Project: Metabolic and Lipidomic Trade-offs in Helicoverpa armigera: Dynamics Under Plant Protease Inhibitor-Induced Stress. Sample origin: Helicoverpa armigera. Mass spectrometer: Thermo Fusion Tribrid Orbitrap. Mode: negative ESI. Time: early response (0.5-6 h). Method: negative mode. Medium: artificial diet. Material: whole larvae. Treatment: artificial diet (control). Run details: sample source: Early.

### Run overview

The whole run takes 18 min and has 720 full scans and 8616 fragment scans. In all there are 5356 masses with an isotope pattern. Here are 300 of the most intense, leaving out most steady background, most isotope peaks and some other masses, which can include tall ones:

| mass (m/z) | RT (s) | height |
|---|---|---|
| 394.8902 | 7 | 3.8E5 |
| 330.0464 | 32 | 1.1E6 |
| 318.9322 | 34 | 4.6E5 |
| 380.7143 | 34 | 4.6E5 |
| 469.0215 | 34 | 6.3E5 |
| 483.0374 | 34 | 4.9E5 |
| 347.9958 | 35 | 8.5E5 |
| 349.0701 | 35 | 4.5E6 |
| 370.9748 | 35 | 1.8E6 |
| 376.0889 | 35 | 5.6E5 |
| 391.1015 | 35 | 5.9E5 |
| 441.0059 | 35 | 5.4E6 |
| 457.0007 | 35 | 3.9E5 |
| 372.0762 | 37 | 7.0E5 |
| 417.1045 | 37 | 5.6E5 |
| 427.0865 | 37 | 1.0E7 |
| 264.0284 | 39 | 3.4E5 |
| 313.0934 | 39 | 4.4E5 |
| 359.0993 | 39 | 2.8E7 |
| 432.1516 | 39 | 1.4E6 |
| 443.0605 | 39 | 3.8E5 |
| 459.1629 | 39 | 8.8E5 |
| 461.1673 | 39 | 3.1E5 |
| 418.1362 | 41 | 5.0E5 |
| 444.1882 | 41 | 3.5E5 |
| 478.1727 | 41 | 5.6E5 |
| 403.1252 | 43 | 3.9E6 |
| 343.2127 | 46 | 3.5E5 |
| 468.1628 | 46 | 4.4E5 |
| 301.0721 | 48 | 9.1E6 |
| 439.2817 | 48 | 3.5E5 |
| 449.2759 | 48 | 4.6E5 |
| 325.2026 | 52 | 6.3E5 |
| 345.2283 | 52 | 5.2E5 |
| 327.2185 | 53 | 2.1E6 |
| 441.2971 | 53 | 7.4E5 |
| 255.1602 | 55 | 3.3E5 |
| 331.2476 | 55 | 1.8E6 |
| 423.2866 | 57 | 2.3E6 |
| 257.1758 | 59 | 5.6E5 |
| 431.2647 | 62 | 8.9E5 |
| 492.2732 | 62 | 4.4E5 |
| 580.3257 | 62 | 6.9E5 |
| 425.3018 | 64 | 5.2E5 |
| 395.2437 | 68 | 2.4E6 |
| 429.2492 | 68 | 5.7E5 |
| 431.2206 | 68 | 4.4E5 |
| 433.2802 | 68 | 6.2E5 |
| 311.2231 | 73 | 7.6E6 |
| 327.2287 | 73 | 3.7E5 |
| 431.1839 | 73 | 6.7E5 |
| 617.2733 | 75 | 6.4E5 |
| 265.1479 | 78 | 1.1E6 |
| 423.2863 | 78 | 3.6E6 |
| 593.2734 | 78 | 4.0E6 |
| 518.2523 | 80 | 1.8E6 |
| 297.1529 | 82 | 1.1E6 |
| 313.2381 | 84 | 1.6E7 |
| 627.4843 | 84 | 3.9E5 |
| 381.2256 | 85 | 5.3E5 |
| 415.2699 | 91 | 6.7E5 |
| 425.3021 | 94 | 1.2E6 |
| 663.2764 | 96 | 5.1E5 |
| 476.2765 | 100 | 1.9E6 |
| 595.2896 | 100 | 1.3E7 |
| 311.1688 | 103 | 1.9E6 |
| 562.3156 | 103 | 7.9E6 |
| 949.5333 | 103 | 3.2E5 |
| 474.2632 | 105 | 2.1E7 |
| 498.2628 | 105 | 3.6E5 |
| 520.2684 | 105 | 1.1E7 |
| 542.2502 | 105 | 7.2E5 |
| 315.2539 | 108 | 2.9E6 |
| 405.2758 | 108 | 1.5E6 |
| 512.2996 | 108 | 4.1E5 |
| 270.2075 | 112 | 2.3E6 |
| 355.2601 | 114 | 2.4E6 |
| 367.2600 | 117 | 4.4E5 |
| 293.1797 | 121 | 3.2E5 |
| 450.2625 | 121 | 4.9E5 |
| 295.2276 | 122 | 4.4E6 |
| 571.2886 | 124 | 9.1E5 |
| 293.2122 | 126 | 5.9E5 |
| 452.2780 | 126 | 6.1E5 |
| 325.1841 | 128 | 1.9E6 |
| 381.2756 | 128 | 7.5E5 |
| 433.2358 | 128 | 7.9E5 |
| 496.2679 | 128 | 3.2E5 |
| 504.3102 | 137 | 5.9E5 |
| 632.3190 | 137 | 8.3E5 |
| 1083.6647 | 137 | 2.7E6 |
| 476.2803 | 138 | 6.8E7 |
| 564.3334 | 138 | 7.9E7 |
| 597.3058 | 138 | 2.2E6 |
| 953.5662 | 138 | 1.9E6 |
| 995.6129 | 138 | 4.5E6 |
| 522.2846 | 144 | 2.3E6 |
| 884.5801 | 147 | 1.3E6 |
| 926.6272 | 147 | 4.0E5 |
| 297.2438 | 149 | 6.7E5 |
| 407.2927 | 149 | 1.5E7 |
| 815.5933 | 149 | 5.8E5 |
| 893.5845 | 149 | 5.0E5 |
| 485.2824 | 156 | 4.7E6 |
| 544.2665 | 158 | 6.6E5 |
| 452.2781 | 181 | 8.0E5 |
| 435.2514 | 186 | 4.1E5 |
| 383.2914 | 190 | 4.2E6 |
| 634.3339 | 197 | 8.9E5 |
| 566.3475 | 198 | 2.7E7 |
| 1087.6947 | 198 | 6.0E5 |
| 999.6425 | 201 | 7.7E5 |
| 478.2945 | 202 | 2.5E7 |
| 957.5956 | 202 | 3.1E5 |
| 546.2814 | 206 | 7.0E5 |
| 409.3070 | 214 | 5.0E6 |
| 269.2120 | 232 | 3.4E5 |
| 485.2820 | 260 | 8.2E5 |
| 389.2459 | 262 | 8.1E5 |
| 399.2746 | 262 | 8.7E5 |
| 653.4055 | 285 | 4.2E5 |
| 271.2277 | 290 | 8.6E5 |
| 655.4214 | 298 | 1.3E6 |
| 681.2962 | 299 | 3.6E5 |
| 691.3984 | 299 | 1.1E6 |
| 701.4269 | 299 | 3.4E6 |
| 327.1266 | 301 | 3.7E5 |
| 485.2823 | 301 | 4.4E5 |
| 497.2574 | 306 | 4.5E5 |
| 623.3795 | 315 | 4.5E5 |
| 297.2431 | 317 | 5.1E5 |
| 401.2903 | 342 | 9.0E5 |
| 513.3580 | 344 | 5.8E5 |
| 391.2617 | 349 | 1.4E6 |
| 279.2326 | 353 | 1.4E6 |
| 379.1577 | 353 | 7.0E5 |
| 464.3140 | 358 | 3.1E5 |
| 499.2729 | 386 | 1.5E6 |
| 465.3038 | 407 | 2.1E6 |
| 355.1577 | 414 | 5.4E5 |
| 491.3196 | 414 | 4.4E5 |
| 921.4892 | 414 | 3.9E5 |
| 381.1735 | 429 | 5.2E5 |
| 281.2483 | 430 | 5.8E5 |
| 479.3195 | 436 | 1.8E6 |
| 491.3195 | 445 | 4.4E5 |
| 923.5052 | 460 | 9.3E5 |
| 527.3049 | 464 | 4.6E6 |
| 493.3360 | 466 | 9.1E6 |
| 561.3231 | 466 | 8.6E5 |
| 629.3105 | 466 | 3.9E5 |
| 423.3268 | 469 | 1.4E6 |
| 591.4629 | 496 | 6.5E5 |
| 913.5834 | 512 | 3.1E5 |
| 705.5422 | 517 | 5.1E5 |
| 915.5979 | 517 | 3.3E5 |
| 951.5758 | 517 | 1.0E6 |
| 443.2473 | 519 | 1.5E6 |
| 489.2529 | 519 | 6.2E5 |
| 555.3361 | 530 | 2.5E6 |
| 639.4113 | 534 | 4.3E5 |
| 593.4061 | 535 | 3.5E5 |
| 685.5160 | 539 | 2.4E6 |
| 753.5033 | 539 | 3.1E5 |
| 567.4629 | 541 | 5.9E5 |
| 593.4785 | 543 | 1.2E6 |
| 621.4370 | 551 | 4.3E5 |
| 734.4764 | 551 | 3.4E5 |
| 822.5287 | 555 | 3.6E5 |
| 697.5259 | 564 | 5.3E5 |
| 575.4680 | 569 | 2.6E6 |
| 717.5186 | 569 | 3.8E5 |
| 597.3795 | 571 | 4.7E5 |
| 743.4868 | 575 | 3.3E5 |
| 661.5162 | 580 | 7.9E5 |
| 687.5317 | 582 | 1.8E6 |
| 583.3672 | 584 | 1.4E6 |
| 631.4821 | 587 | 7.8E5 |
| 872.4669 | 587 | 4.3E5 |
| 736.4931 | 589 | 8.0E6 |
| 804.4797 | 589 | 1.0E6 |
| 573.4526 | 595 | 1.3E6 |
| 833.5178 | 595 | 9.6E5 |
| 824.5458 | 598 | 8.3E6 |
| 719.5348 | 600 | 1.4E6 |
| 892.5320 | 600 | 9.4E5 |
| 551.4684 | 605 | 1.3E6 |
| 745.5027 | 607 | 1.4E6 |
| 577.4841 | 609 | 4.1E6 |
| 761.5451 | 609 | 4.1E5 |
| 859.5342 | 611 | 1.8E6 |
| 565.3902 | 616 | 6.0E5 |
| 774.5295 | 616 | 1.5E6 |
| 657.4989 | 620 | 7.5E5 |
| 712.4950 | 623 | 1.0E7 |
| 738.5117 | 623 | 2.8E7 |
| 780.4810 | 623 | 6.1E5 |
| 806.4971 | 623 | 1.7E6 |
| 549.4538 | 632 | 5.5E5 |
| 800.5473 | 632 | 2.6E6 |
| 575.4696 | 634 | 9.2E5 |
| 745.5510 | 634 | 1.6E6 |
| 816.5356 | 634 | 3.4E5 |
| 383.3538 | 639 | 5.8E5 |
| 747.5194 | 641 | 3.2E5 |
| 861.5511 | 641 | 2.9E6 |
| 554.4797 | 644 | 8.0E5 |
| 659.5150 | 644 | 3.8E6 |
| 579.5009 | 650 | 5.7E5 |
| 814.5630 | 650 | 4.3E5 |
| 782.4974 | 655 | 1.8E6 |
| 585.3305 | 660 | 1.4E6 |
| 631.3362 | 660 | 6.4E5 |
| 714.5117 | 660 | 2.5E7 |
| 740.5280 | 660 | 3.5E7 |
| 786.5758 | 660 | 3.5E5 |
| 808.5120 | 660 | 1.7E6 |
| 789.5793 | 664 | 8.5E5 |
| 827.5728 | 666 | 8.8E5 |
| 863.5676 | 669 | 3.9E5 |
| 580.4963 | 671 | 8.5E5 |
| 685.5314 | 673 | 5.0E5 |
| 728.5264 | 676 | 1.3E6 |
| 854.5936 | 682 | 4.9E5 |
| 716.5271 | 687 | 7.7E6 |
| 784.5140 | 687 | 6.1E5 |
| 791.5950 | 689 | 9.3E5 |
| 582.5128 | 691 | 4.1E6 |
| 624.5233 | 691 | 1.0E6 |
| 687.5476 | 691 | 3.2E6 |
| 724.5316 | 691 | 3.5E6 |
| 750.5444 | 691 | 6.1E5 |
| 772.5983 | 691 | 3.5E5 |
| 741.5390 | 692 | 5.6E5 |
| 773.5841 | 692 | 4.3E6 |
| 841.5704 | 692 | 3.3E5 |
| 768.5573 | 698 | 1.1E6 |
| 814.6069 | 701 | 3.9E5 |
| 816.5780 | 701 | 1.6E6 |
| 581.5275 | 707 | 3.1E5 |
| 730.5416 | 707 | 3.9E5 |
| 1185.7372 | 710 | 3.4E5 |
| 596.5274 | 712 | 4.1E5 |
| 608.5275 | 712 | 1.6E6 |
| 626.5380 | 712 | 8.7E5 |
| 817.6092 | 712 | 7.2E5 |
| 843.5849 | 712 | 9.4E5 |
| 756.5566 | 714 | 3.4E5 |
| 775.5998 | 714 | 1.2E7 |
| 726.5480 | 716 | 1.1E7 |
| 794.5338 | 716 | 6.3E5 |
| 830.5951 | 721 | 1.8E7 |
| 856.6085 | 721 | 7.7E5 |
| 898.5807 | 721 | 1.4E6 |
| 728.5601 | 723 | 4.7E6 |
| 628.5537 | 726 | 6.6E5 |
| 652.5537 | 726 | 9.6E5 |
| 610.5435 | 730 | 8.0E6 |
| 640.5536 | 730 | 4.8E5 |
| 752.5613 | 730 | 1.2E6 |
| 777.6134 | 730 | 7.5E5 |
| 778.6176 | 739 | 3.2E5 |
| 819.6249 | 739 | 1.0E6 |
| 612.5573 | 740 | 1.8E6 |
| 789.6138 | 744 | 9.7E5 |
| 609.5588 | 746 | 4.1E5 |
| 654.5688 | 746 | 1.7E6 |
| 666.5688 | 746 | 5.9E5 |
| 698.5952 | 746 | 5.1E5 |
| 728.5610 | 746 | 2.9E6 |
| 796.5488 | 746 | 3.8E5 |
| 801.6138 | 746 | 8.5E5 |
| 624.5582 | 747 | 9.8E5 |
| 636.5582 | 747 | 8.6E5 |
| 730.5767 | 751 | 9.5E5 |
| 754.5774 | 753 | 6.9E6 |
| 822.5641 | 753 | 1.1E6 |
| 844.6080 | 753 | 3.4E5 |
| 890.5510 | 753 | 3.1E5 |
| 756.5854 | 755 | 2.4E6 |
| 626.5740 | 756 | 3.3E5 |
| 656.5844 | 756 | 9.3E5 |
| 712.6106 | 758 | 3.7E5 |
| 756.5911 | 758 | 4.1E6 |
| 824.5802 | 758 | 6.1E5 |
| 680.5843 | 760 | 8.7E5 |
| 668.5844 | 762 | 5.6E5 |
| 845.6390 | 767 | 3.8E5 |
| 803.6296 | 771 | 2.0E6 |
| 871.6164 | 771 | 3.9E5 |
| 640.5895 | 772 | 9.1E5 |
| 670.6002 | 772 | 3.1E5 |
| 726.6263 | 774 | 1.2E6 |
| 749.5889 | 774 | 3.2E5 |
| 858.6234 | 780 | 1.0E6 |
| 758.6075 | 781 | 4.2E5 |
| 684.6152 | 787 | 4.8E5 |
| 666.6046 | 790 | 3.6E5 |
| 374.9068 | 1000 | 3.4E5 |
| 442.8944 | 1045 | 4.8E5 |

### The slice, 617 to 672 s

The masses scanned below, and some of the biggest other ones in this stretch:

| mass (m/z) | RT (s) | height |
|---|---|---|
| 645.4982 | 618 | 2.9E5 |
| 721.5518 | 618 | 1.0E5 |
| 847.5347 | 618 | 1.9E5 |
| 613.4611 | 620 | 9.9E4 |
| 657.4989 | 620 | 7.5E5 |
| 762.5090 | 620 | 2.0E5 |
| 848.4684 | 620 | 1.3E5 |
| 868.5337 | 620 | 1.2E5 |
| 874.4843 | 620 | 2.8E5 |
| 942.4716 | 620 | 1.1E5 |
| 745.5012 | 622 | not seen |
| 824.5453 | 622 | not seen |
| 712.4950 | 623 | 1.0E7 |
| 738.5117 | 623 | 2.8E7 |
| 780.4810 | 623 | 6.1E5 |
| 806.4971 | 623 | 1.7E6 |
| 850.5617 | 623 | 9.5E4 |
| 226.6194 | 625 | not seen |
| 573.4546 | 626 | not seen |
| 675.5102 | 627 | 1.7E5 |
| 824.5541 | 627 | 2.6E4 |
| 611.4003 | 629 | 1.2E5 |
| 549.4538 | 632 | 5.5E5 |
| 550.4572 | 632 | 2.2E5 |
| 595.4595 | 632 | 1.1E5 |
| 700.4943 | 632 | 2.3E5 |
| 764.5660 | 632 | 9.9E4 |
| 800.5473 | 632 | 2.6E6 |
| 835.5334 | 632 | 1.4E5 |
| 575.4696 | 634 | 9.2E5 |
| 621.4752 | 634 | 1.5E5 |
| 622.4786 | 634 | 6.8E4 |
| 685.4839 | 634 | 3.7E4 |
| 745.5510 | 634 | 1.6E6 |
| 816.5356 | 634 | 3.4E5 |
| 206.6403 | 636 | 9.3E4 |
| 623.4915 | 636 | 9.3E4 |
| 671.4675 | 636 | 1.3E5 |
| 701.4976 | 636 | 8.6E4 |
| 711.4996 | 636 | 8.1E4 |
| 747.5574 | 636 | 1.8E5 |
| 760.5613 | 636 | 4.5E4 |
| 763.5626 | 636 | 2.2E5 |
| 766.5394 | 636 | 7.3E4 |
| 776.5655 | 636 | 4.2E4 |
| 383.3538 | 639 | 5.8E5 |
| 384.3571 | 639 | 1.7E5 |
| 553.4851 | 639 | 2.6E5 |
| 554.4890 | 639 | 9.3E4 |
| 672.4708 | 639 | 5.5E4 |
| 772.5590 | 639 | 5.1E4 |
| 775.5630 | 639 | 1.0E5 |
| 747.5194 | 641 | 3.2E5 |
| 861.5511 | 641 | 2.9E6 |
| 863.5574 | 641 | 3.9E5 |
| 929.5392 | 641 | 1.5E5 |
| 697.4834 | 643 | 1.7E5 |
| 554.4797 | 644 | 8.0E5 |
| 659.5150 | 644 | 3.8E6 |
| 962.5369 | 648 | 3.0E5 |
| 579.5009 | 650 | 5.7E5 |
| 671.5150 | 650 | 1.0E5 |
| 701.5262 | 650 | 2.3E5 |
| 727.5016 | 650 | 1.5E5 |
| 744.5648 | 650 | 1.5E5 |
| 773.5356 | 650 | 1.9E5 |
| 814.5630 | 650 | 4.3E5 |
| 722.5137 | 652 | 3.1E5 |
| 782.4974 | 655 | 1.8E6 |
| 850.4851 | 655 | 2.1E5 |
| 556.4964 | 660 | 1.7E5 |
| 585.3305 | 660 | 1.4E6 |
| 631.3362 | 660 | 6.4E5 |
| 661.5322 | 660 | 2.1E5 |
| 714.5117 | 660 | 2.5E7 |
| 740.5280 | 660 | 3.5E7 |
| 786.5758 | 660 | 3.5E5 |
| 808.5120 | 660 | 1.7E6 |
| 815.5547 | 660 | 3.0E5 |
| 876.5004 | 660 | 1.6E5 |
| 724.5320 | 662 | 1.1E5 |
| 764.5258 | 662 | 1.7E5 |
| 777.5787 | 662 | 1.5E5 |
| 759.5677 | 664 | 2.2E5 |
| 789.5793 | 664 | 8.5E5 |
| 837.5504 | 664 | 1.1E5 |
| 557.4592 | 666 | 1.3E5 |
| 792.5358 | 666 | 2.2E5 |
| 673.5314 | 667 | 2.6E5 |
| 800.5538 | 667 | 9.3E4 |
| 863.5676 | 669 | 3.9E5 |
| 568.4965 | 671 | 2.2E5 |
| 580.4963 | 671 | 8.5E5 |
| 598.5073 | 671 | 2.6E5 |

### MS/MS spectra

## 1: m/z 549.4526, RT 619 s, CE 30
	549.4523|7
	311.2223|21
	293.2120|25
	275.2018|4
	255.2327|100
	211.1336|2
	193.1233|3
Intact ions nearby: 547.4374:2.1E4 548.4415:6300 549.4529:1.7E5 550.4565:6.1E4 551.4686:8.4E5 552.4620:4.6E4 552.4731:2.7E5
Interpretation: Ion formula C34H61O5-; adduct and structure open. Estimated probability 1.00.
Peak formulas, by exact mass: 549.4523 C34H61O5- (precursor); 311.2223 C18H31O4-; 293.2120 C18H29O3-; 275.2018 C18H27O2-; 255.2327 C16H31O2-

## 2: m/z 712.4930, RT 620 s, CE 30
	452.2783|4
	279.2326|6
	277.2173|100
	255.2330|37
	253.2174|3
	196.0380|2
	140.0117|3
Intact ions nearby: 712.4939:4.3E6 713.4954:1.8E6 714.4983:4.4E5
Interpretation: [M-H]- of PE 16:0_18:3, C39H72NO8P (rule-based lipid annotation). Double-bond positions are not determined.
Peak formulas, by exact mass: 279.2326 C18H31O2-; 277.2173 C18H29O2-; 255.2330 C16H31O2-

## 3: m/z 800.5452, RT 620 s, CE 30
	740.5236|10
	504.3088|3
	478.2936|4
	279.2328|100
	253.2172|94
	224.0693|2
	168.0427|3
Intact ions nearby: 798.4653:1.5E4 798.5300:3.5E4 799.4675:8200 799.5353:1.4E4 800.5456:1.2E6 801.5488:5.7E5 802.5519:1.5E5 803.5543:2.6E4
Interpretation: Level 3: PC 16:1_18:2 | C42H78NO8P | [M+HCOO]-.
Peak formulas, by exact mass: 740.5236 C41H75NO8P- loss of C2H4O2; 279.2328 C18H31O2-; 253.2172 C16H29O2-

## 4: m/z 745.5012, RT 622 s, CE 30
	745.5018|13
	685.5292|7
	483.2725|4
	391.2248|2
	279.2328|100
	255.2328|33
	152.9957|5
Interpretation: PG 16:0_18:2, C40H75O10P, [M-H]-; phosphatidylglycerol (or its isomer BMP) by its class-specific fragments.
Peak formulas, by exact mass: 745.5018 C40H74O10P- (precursor); 279.2328 C18H31O2-; 255.2328 C16H31O2-; 152.9957 C3H6O5P-

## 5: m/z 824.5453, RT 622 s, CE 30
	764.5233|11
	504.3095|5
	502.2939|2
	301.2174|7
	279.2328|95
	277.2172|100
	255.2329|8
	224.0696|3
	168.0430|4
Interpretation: [M+HCOO]- of PC 18:2_18:3, C44H78NO8P (rule-based lipid annotation). Chain lengths come from the fragments; sn-positions and double-bond positions are open.
Peak formulas, by exact mass: 764.5233 C43H75NO8P- loss of C2H4O2; 504.3095 C25H47NO7P-; 301.2174 C20H29O2-; 279.2328 C18H31O2-; 277.2172 C18H29O2-; 255.2329 C16H31O2-

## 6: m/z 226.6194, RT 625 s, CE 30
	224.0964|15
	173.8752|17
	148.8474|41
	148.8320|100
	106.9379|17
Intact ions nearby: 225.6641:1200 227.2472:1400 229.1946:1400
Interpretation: Likely inorganic or metal-containing ion. Estimated probability 0.65.

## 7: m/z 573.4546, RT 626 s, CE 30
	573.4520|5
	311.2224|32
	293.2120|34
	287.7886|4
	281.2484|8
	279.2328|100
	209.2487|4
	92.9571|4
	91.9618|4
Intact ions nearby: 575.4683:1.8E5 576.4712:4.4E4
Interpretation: Ion formula C36H61O5-; adduct and structure open. Estimated probability 1.00. Likely class: Fatty Acyls.
Peak formulas, by exact mass: 573.4520 C36H61O5- (precursor); 311.2224 C18H31O4-; 293.2120 C18H29O3-; 281.2484 C18H33O2-; 279.2328 C18H31O2-

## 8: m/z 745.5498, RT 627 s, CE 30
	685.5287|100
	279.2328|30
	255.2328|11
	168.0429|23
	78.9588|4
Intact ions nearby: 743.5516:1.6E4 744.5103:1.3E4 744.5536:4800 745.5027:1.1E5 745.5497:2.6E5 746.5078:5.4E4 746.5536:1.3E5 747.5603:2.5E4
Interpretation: SM 34:2;O2, C39H77N2O6P, [M+HCOO]-; sphingomyelin by its class-specific fragments. Sum composition; the individual chains are not resolved.
Peak formulas, by exact mass: 685.5287 C38H74N2O6P- loss of C2H4O2; 279.2328 C18H31O2-; 255.2328 C16H31O2-; 168.0429 C4H11NO4P-; 78.9588 O3P-

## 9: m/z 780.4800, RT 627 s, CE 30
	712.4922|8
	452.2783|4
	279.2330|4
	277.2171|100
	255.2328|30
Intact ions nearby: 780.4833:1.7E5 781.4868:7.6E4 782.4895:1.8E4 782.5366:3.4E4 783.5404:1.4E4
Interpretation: Appears at about the same time as scan 2, and the two masses fit one molecule, C39H72NO8P, as [M-H]- there and [M-H+HCOONa]- here. [M-H+HCOONa]- of PE 34:3, C39H72NO8P. Another ion of the same compound would help confirm this. Estimated probability 0.92.
Peak formulas, by exact mass: 279.2330 C18H31O2-; 277.2171 C18H29O2-; 255.2328 C16H31O2-

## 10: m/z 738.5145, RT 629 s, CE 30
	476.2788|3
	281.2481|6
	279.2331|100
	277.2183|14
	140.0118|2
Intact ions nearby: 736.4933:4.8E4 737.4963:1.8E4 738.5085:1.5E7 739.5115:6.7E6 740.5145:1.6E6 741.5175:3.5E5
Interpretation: C41H73NO8P-; most likely C41H74NO8P as [M-H]-. No structure assigned. Estimated probability 0.98. Likely class: Glycerophospholipids.
Peak formulas, by exact mass: 281.2481 C18H33O2-; 279.2331 C18H31O2-; 277.2183 C18H29O2-

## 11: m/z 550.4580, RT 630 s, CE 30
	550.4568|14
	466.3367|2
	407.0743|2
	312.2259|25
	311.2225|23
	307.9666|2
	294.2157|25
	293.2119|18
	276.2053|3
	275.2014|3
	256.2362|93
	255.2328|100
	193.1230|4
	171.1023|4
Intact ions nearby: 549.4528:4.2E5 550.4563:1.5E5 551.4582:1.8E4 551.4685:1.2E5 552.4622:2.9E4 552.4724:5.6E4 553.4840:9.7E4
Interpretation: Ion formula C34H61O5-; adduct and structure open. The selected precursor is its M+1 isotope peak.

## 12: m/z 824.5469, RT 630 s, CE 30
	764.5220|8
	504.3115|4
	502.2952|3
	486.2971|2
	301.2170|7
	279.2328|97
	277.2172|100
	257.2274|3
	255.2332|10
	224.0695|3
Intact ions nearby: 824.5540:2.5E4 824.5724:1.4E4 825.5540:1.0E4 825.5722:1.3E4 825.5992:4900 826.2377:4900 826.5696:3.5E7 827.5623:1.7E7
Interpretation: [M+HCOO]- of PC 18:2_18:3, C44H78NO8P (rule-based lipid annotation).
Peak formulas, by exact mass: 764.5220 C43H75NO8P- loss of C2H4O2; 301.2170 C20H29O2-; 279.2328 C18H31O2-; 277.2172 C18H29O2-; 255.2332 C16H31O2-

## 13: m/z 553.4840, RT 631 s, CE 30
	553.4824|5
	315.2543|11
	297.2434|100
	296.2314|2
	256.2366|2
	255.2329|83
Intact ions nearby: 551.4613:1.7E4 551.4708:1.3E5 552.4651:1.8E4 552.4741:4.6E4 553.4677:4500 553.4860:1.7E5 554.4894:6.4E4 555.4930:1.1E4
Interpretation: Ion formula C34H65O5-; adduct and structure open. Estimated probability 0.98.
Peak formulas, by exact mass: 553.4824 C34H65O5- (precursor); 315.2543 C18H35O4-; 297.2434 C18H33O3-; 255.2329 C16H31O2-

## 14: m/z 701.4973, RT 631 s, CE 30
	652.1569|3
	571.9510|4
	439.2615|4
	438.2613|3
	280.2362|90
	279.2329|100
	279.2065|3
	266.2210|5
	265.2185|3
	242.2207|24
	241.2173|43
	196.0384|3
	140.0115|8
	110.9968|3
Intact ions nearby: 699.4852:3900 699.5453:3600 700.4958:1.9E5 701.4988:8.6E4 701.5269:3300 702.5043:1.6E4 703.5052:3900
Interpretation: Tentative composition C38H71NO8P-.

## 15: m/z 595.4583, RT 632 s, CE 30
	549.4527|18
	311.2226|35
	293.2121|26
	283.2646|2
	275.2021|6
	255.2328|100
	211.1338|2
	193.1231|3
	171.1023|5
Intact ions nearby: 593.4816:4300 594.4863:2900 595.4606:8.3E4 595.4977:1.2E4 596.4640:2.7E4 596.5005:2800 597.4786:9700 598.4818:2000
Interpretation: Tentative composition C35H63O7-. Estimated probability 0.84.
Peak formulas, by exact mass: 549.4527 C34H61O5- loss of CH2O2; 311.2226 C18H31O4-; 293.2121 C18H29O3-; 275.2021 C18H27O2-; 255.2328 C16H31O2-; 171.1023 C9H15O3-

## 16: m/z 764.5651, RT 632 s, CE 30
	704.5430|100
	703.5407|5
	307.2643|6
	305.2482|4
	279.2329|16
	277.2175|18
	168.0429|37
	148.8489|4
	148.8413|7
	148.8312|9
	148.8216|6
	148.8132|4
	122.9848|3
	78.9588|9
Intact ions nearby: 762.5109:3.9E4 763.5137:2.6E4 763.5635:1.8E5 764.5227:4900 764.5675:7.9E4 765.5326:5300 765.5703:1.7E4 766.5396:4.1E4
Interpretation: Likely the lipid SM 34:1;O3 (C39H79N2O7P, [M+HCOO]-). The selected precursor is its M+1 isotope peak. Estimated probability 0.84.

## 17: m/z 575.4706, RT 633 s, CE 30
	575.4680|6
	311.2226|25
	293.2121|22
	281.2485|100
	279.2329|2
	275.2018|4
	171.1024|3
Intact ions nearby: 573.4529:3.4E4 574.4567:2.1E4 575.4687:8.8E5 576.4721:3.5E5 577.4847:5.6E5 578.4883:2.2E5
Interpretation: Tentative composition C36H63O5-. Estimated probability 0.84.
Peak formulas, by exact mass: 575.4680 C36H63O5- (precursor); 311.2226 C18H31O4-; 293.2121 C18H29O3-; 281.2485 C18H33O2-; 275.2018 C18H27O2-

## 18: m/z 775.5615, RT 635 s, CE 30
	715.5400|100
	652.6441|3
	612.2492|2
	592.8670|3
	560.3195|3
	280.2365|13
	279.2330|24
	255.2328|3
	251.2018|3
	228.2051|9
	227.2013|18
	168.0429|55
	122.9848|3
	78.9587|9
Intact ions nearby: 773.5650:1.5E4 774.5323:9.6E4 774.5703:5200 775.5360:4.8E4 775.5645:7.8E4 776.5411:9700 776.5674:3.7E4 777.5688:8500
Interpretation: Likely the lipid SM 35:2;O3 (C40H79N2O7P, [M+HCOO]-). Estimated probability 0.83.
Peak formulas, by exact mass: 715.5400 C39H76N2O7P- loss of C2H4O2; 279.2330 C18H31O2-; 227.2013 C14H27O2-; 168.0429 C4H11NO4P-; 78.9587 O3P-

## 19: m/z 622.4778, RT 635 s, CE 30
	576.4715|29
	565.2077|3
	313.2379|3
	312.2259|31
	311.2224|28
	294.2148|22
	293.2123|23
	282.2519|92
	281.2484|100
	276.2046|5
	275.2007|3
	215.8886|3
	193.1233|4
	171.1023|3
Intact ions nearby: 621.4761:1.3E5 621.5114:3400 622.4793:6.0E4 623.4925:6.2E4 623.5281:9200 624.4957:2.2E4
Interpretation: Tentative composition C37H65O7-. The selected precursor is its M+1 isotope peak.

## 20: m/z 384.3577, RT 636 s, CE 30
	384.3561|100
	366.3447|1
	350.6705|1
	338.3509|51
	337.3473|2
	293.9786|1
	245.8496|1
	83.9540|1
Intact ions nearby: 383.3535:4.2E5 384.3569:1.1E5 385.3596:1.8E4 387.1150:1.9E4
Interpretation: Ion formula C24H47O3-; adduct and structure open. The selected precursor is its M+1 isotope peak.

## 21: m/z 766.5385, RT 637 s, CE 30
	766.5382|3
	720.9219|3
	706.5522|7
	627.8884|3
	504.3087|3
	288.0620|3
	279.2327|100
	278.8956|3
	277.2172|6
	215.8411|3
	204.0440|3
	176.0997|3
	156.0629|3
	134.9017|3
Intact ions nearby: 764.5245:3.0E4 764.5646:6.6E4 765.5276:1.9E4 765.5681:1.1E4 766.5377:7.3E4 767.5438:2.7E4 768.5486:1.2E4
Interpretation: Ion formula C43H77NO8P-; adduct and structure open. Estimated probability 0.97.
Peak formulas, by exact mass: 766.5382 C43H77NO8P- (precursor); 279.2327 C18H31O2-; 277.2172 C18H29O2-

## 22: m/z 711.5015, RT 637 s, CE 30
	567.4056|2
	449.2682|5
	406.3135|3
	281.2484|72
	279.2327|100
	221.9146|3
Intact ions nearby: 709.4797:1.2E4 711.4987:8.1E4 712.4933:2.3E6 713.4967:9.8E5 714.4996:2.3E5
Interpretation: C40H72O8P-; most likely C40H73O8P as [M-H]-. No structure assigned. Estimated probability 0.99.
Structure candidates for C40H73O8P [M-H]-, most likely first: CCCCCC=CCC=CCCCCCCCC(=O)OCC(COP(=O)(O)OC)OC(=O)CCCCCCCC=CCCCCCCCC (in silico), p=0.10; CCCCCC=CCC=CCCCCCCCCCC(=O)OC(COC(=O)CCCCCCCC=CCCCCCC)COP(=O)(O)OC, p=0.04; CCCCCC=CCC=CCCCCCCCC(=O)OC(COC(=O)CCCCCCCC=CCCCCCCC)COP(=O)(O)OCC, p=0.03; something else, p=0.83
Peak formulas, by exact mass: 449.2682 C22H42O7P-; 281.2484 C18H33O2-; 279.2327 C18H31O2-

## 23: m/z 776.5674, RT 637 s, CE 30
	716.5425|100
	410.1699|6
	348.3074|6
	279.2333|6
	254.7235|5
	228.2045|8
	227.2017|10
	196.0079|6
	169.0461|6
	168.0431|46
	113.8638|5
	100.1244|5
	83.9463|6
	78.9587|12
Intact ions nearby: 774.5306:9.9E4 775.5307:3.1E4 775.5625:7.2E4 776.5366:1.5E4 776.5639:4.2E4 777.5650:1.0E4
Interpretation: Likely the lipid SM 35:2;O3 (C40H79N2O7P, [M+HCOO]-). The selected precursor is its M+1 isotope peak. Estimated probability 0.77.

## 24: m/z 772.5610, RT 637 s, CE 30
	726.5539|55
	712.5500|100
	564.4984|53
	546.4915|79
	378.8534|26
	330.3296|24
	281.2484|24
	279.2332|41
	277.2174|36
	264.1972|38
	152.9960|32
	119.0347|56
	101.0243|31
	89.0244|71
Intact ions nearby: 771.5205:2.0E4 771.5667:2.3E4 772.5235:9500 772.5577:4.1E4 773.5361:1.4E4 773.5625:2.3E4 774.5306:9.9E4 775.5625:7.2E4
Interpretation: Ion formula C42H78NO11-; adduct and structure open. Estimated probability 0.93.
Peak formulas, by exact mass: 726.5539 C41H76NO9- loss of CH2O2; 712.5500 C41H76O9-•; 564.4984 C35H66NO4-; 546.4915 C35H64NO3-; 330.3296 C24H42-•; 281.2484 C18H33O2-; 279.2332 C18H31O2-; 277.2174 C18H29O2-; 264.1972 C16H26NO2-; 119.0347 C4H7O4-; 101.0243 C4H5O3-; 89.0244 C3H5O3-

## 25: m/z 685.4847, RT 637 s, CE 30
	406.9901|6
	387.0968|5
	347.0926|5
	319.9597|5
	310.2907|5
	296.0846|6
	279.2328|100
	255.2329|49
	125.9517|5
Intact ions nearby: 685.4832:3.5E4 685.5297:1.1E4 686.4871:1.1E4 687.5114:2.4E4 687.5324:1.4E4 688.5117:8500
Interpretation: [M-H]- of C38H71O8P; a weak lead is CCCCCC=CCC=CCCCCCCCC(=O)OC(COC(=O)CCCCCCCCCCCCCCC)COP(=O)(O)OC or something close to it. Estimated probability 0.55.
Peak formulas, by exact mass: 279.2328 C18H31O2-; 255.2329 C16H31O2-

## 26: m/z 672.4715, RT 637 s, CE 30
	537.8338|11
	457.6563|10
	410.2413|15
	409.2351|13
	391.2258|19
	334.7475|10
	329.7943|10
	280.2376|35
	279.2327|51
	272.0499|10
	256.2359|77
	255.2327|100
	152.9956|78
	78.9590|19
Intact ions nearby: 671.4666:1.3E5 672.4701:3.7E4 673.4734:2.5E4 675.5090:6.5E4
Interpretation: Tentatively the lipid PA 34:2 (C37H69O8P, [M-H]-). The selected precursor is its M+1 isotope peak. Estimated probability 0.50.

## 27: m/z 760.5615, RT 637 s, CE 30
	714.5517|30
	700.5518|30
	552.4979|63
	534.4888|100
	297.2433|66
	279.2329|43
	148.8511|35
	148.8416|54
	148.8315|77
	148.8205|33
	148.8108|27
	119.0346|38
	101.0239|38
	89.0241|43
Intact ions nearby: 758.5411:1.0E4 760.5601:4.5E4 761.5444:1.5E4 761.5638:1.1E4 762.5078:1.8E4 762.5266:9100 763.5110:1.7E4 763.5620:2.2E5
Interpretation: Not annotated.

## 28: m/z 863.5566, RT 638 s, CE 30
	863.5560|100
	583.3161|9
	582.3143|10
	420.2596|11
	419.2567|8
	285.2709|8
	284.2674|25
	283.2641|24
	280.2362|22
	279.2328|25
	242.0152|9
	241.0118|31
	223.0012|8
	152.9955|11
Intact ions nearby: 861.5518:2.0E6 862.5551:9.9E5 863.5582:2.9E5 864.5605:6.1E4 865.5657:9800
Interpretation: Likely the lipid PI 36:2 (C45H83O13P, [M-H]-). The selected precursor is its M+2 isotope peak. Estimated probability 0.81.

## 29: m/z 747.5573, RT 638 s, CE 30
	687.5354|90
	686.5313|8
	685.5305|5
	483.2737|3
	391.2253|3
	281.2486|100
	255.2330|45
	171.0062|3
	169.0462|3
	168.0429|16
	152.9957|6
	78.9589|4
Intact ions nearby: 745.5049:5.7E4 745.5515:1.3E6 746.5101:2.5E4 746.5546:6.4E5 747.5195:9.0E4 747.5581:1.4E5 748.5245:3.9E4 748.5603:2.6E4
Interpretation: Likely the lipid SM 34:2;O2 (C39H77N2O6P, [M+HCOO]-). The selected precursor is its M+2 isotope peak. Estimated probability 0.75.

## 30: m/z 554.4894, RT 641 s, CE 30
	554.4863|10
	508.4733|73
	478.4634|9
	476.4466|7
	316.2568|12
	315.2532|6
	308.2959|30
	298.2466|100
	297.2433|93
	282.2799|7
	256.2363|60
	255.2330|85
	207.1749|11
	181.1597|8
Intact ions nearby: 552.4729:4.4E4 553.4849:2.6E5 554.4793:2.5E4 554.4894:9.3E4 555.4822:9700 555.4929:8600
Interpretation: Ion formula C34H65O5-; adduct and structure open. The selected precursor is its M+1 isotope peak.

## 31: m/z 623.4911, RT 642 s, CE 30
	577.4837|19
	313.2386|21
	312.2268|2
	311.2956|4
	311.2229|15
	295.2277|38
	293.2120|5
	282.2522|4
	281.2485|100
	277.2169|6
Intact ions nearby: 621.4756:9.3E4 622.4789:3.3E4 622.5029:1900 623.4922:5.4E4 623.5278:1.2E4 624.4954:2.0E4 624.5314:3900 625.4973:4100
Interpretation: Tentative composition C37H67O7-. Estimated probability 0.82.
Peak formulas, by exact mass: 577.4837 C36H65O5- loss of CH2O2; 313.2386 C18H33O4-; 311.2956 C20H39O2-; 311.2229 C18H31O4-; 295.2277 C18H31O3-; 293.2120 C18H29O3-; 281.2485 C18H33O2-; 277.2169 C18H29O2-

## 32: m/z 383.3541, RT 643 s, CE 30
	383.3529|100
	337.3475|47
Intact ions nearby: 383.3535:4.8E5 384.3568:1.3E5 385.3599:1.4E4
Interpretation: Ion formula C24H47O3-; adduct and structure open. Estimated probability 1.00.
Peak formulas, by exact mass: 383.3529 C24H47O3- (precursor); 337.3475 C23H45O- loss of CH2O2

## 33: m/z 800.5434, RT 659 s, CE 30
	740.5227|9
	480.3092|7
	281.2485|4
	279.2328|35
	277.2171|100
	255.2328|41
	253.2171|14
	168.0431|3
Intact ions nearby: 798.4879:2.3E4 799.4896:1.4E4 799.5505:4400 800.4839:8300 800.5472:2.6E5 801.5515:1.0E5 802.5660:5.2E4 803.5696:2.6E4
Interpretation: phosphatidylcholine; PC 34:3; C42H78NO8P; [M+HCOO]-. Only the total of carbons and double bonds is known.
Peak formulas, by exact mass: 740.5227 C41H75NO8P- loss of C2H4O2; 480.3092 C23H47NO7P-; 279.2328 C18H31O2-; 277.2171 C18H29O2-; 255.2328 C16H31O2-; 253.2171 C16H29O2-

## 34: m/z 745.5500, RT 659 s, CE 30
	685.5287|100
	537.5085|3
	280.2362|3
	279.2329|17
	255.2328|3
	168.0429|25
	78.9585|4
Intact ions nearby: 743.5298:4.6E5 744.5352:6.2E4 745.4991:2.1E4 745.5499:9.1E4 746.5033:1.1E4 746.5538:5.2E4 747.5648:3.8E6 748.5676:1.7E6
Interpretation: [M+HCOO]- of SM 34:2;O2, C39H77N2O6P (rule-based lipid annotation). Only the total of carbons and double bonds is known.
Peak formulas, by exact mass: 685.5287 C38H74N2O6P- loss of C2H4O2; 279.2329 C18H31O2-; 168.0429 C4H11NO4P-

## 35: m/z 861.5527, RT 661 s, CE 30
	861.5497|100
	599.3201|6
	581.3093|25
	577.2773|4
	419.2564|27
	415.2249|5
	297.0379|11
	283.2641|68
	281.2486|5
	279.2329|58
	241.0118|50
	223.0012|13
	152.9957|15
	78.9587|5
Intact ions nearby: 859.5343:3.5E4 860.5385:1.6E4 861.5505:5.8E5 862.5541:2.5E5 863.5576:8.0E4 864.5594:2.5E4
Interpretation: [M-H]- of PI 18:0_18:2, C45H83O13P (rule-based lipid annotation).
Peak formulas, by exact mass: 861.5497 C45H82O13P- (precursor); 599.3201 C27H52O12P-; 581.3093 C27H50O11P-; 577.2773 C27H46O11P-; 415.2249 C21H36O6P-; 297.0379 C9H14O9P-; 283.2641 C18H35O2-; 281.2486 C18H33O2-; 279.2329 C18H31O2-; 241.0118 C6H10O8P-; 223.0012 C6H8O7P-; 152.9957 C3H6O5P-; 78.9587 O3P-

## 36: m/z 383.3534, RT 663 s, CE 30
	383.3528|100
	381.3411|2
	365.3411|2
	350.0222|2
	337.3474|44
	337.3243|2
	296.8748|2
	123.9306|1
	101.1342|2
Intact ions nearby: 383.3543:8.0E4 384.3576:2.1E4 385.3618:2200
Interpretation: Ion formula C24H47O3-; adduct and structure open. Estimated probability 1.00.
Peak formulas, by exact mass: 383.3528 C24H47O3- (precursor); 337.3474 C23H45O- loss of CH2O2

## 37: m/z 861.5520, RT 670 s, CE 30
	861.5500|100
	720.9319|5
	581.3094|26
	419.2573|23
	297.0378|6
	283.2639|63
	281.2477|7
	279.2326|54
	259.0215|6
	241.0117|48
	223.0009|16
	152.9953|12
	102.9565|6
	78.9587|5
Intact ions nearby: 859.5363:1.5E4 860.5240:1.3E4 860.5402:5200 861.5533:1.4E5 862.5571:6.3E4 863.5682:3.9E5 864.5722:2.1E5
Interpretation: Lipid: PI 18:0_18:2 (C45H83O13P, [M-H]-).
Peak formulas, by exact mass: 861.5500 C45H82O13P- (precursor); 581.3094 C27H50O11P-; 297.0378 C9H14O9P-; 283.2639 C18H35O2-; 281.2477 C18H33O2-; 279.2326 C18H31O2-; 259.0215 C6H12O9P-; 241.0117 C6H10O8P-; 223.0009 C6H8O7P-; 152.9953 C3H6O5P-; 78.9587 O3P-

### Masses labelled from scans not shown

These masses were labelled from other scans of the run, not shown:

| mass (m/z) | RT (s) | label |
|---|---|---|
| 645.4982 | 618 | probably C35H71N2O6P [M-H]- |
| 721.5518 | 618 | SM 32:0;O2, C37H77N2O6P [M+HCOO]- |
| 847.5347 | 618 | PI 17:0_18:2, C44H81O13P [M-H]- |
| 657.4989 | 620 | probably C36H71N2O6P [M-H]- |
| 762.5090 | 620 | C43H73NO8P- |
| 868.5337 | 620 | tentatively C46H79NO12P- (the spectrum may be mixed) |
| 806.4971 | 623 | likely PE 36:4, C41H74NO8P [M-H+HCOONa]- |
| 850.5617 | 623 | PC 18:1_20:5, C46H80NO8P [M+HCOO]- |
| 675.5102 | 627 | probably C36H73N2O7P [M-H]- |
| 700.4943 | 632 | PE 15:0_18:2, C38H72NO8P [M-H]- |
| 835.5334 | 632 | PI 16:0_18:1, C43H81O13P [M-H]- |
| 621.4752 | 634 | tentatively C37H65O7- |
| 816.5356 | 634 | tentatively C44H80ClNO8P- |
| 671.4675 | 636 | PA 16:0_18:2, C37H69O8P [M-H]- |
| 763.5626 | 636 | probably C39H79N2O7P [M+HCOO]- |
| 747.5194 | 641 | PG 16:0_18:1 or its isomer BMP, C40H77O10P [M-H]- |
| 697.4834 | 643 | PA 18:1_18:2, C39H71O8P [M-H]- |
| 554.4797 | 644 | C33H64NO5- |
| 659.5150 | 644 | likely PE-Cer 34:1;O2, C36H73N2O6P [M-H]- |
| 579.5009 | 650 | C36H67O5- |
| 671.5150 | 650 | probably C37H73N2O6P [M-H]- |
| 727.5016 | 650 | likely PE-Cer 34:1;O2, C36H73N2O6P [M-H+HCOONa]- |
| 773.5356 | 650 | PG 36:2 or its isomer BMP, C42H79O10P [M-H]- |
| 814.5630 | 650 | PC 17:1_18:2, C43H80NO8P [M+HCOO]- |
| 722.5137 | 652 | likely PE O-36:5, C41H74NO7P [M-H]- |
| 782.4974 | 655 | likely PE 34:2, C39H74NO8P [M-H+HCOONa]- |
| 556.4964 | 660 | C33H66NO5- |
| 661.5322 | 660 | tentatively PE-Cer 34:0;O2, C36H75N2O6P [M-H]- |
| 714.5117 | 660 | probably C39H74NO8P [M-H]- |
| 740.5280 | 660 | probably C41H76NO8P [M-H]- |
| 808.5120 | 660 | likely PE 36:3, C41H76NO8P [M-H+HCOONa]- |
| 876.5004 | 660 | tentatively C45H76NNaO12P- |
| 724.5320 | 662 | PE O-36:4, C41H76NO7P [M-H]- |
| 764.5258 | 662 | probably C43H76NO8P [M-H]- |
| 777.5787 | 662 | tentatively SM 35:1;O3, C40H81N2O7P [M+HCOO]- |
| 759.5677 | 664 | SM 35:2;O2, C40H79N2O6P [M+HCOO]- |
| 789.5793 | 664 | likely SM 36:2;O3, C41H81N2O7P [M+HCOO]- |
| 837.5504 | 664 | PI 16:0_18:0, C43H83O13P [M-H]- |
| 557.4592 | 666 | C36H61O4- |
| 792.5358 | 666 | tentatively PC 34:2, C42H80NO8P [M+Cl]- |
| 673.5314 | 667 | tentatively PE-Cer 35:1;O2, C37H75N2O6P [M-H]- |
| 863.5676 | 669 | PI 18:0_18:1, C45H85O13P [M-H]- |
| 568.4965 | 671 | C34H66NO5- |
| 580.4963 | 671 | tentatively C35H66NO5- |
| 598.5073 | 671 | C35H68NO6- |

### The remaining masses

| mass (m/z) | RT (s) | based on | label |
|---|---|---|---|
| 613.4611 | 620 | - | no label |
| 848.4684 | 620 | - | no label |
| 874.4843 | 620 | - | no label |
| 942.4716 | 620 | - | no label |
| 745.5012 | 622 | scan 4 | PG 16:0_18:2 or its isomer BMP, C40H75O10P [M-H]- (not in the survey scan, so doubtful) |
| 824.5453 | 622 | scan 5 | PC 18:2_18:3, C44H78NO8P [M+HCOO]- (not in the survey scan, so doubtful) |
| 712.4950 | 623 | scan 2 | PE 16:0_18:3, C39H72NO8P [M-H]- |
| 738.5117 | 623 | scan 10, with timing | probably [M-H]- of the molecule that gives 806.4971 (likely PE 36:4) |
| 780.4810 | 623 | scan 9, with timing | probably [M-H+HCOONa]- of the molecule that gives 712.4950 (PE 16:0_18:3) |
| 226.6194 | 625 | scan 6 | probably an inorganic or metal-containing ion (not in the survey scan, so doubtful) |
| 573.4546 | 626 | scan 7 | C36H61O5- (not in the survey scan, so doubtful) |
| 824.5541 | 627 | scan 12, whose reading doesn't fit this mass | no label |
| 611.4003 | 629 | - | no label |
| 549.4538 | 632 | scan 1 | C34H61O5- |
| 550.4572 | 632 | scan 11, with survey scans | probably an isotope peak of 549.4538 |
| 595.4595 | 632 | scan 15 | tentatively C35H63O7- |
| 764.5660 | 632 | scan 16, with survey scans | probably an isotope peak of 763.5626 |
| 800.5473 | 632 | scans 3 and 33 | PC 16:1_18:2, C42H78NO8P [M+HCOO]- |
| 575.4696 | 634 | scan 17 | tentatively C36H63O5- |
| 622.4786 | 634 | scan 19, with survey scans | probably an isotope peak of 621.4752 |
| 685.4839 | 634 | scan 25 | tentatively CCCCCC=CCC=CCCCCCCCC(=O)OC(COC(=O)CCCCCCCCCCCCCCC)COP(=O)(O)OC or an isomer, C38H71O8P [M-H]- |
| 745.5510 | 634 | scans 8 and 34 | SM 34:2;O2, C39H77N2O6P [M+HCOO]- |
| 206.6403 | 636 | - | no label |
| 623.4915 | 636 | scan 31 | tentatively C37H67O7- |
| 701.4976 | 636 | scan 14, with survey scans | probably an isotope peak of 700.4943 |
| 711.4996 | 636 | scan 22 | probably C40H73O8P [M-H]- |
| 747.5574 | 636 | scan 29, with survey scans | probably an isotope peak of 745.5510 |
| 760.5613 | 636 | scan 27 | no label |
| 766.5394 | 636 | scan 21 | C43H77NO8P- |
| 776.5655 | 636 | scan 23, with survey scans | probably an isotope peak of 775.5630 |
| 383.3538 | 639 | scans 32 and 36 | C24H47O3- |
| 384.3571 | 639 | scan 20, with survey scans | probably an isotope peak of 383.3538 |
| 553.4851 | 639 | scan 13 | C34H65O5- |
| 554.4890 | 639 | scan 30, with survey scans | probably an isotope peak of 553.4851 |
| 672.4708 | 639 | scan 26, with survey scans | probably an isotope peak of 671.4675 |
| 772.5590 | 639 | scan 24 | C42H78NO11- |
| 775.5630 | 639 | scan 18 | likely SM 35:2;O3, C40H79N2O7P [M+HCOO]- |
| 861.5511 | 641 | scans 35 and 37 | PI 18:0_18:2, C45H83O13P [M-H]- |
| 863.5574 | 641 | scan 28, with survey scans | probably an isotope peak of 861.5511 |
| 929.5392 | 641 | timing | probably [M-H+HCOONa]- of the molecule that gives 861.5511 (PI 18:0_18:2) |
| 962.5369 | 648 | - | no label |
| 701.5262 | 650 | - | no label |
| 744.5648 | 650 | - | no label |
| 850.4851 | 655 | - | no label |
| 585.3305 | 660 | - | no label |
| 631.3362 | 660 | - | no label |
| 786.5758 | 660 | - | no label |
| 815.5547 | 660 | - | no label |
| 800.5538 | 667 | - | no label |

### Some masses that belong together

- At 623 s, 2 masses probably come from one molecule, PE 16:0_18:3 (C39H72NO8P): 712.4950 [M-H]- and 780.4810 [M-H+HCOONa]-.
- At 623 s, 2 masses probably come from one molecule, likely PE 36:4 (C41H74NO8P): 806.4971 [M-H+HCOONa]- and 738.5117 [M-H]-.
- At 641 s, 2 masses probably come from one molecule, PI 18:0_18:2 (C45H83O13P): 861.5511 [M-H]- and 929.5392 [M-H+HCOONa]-.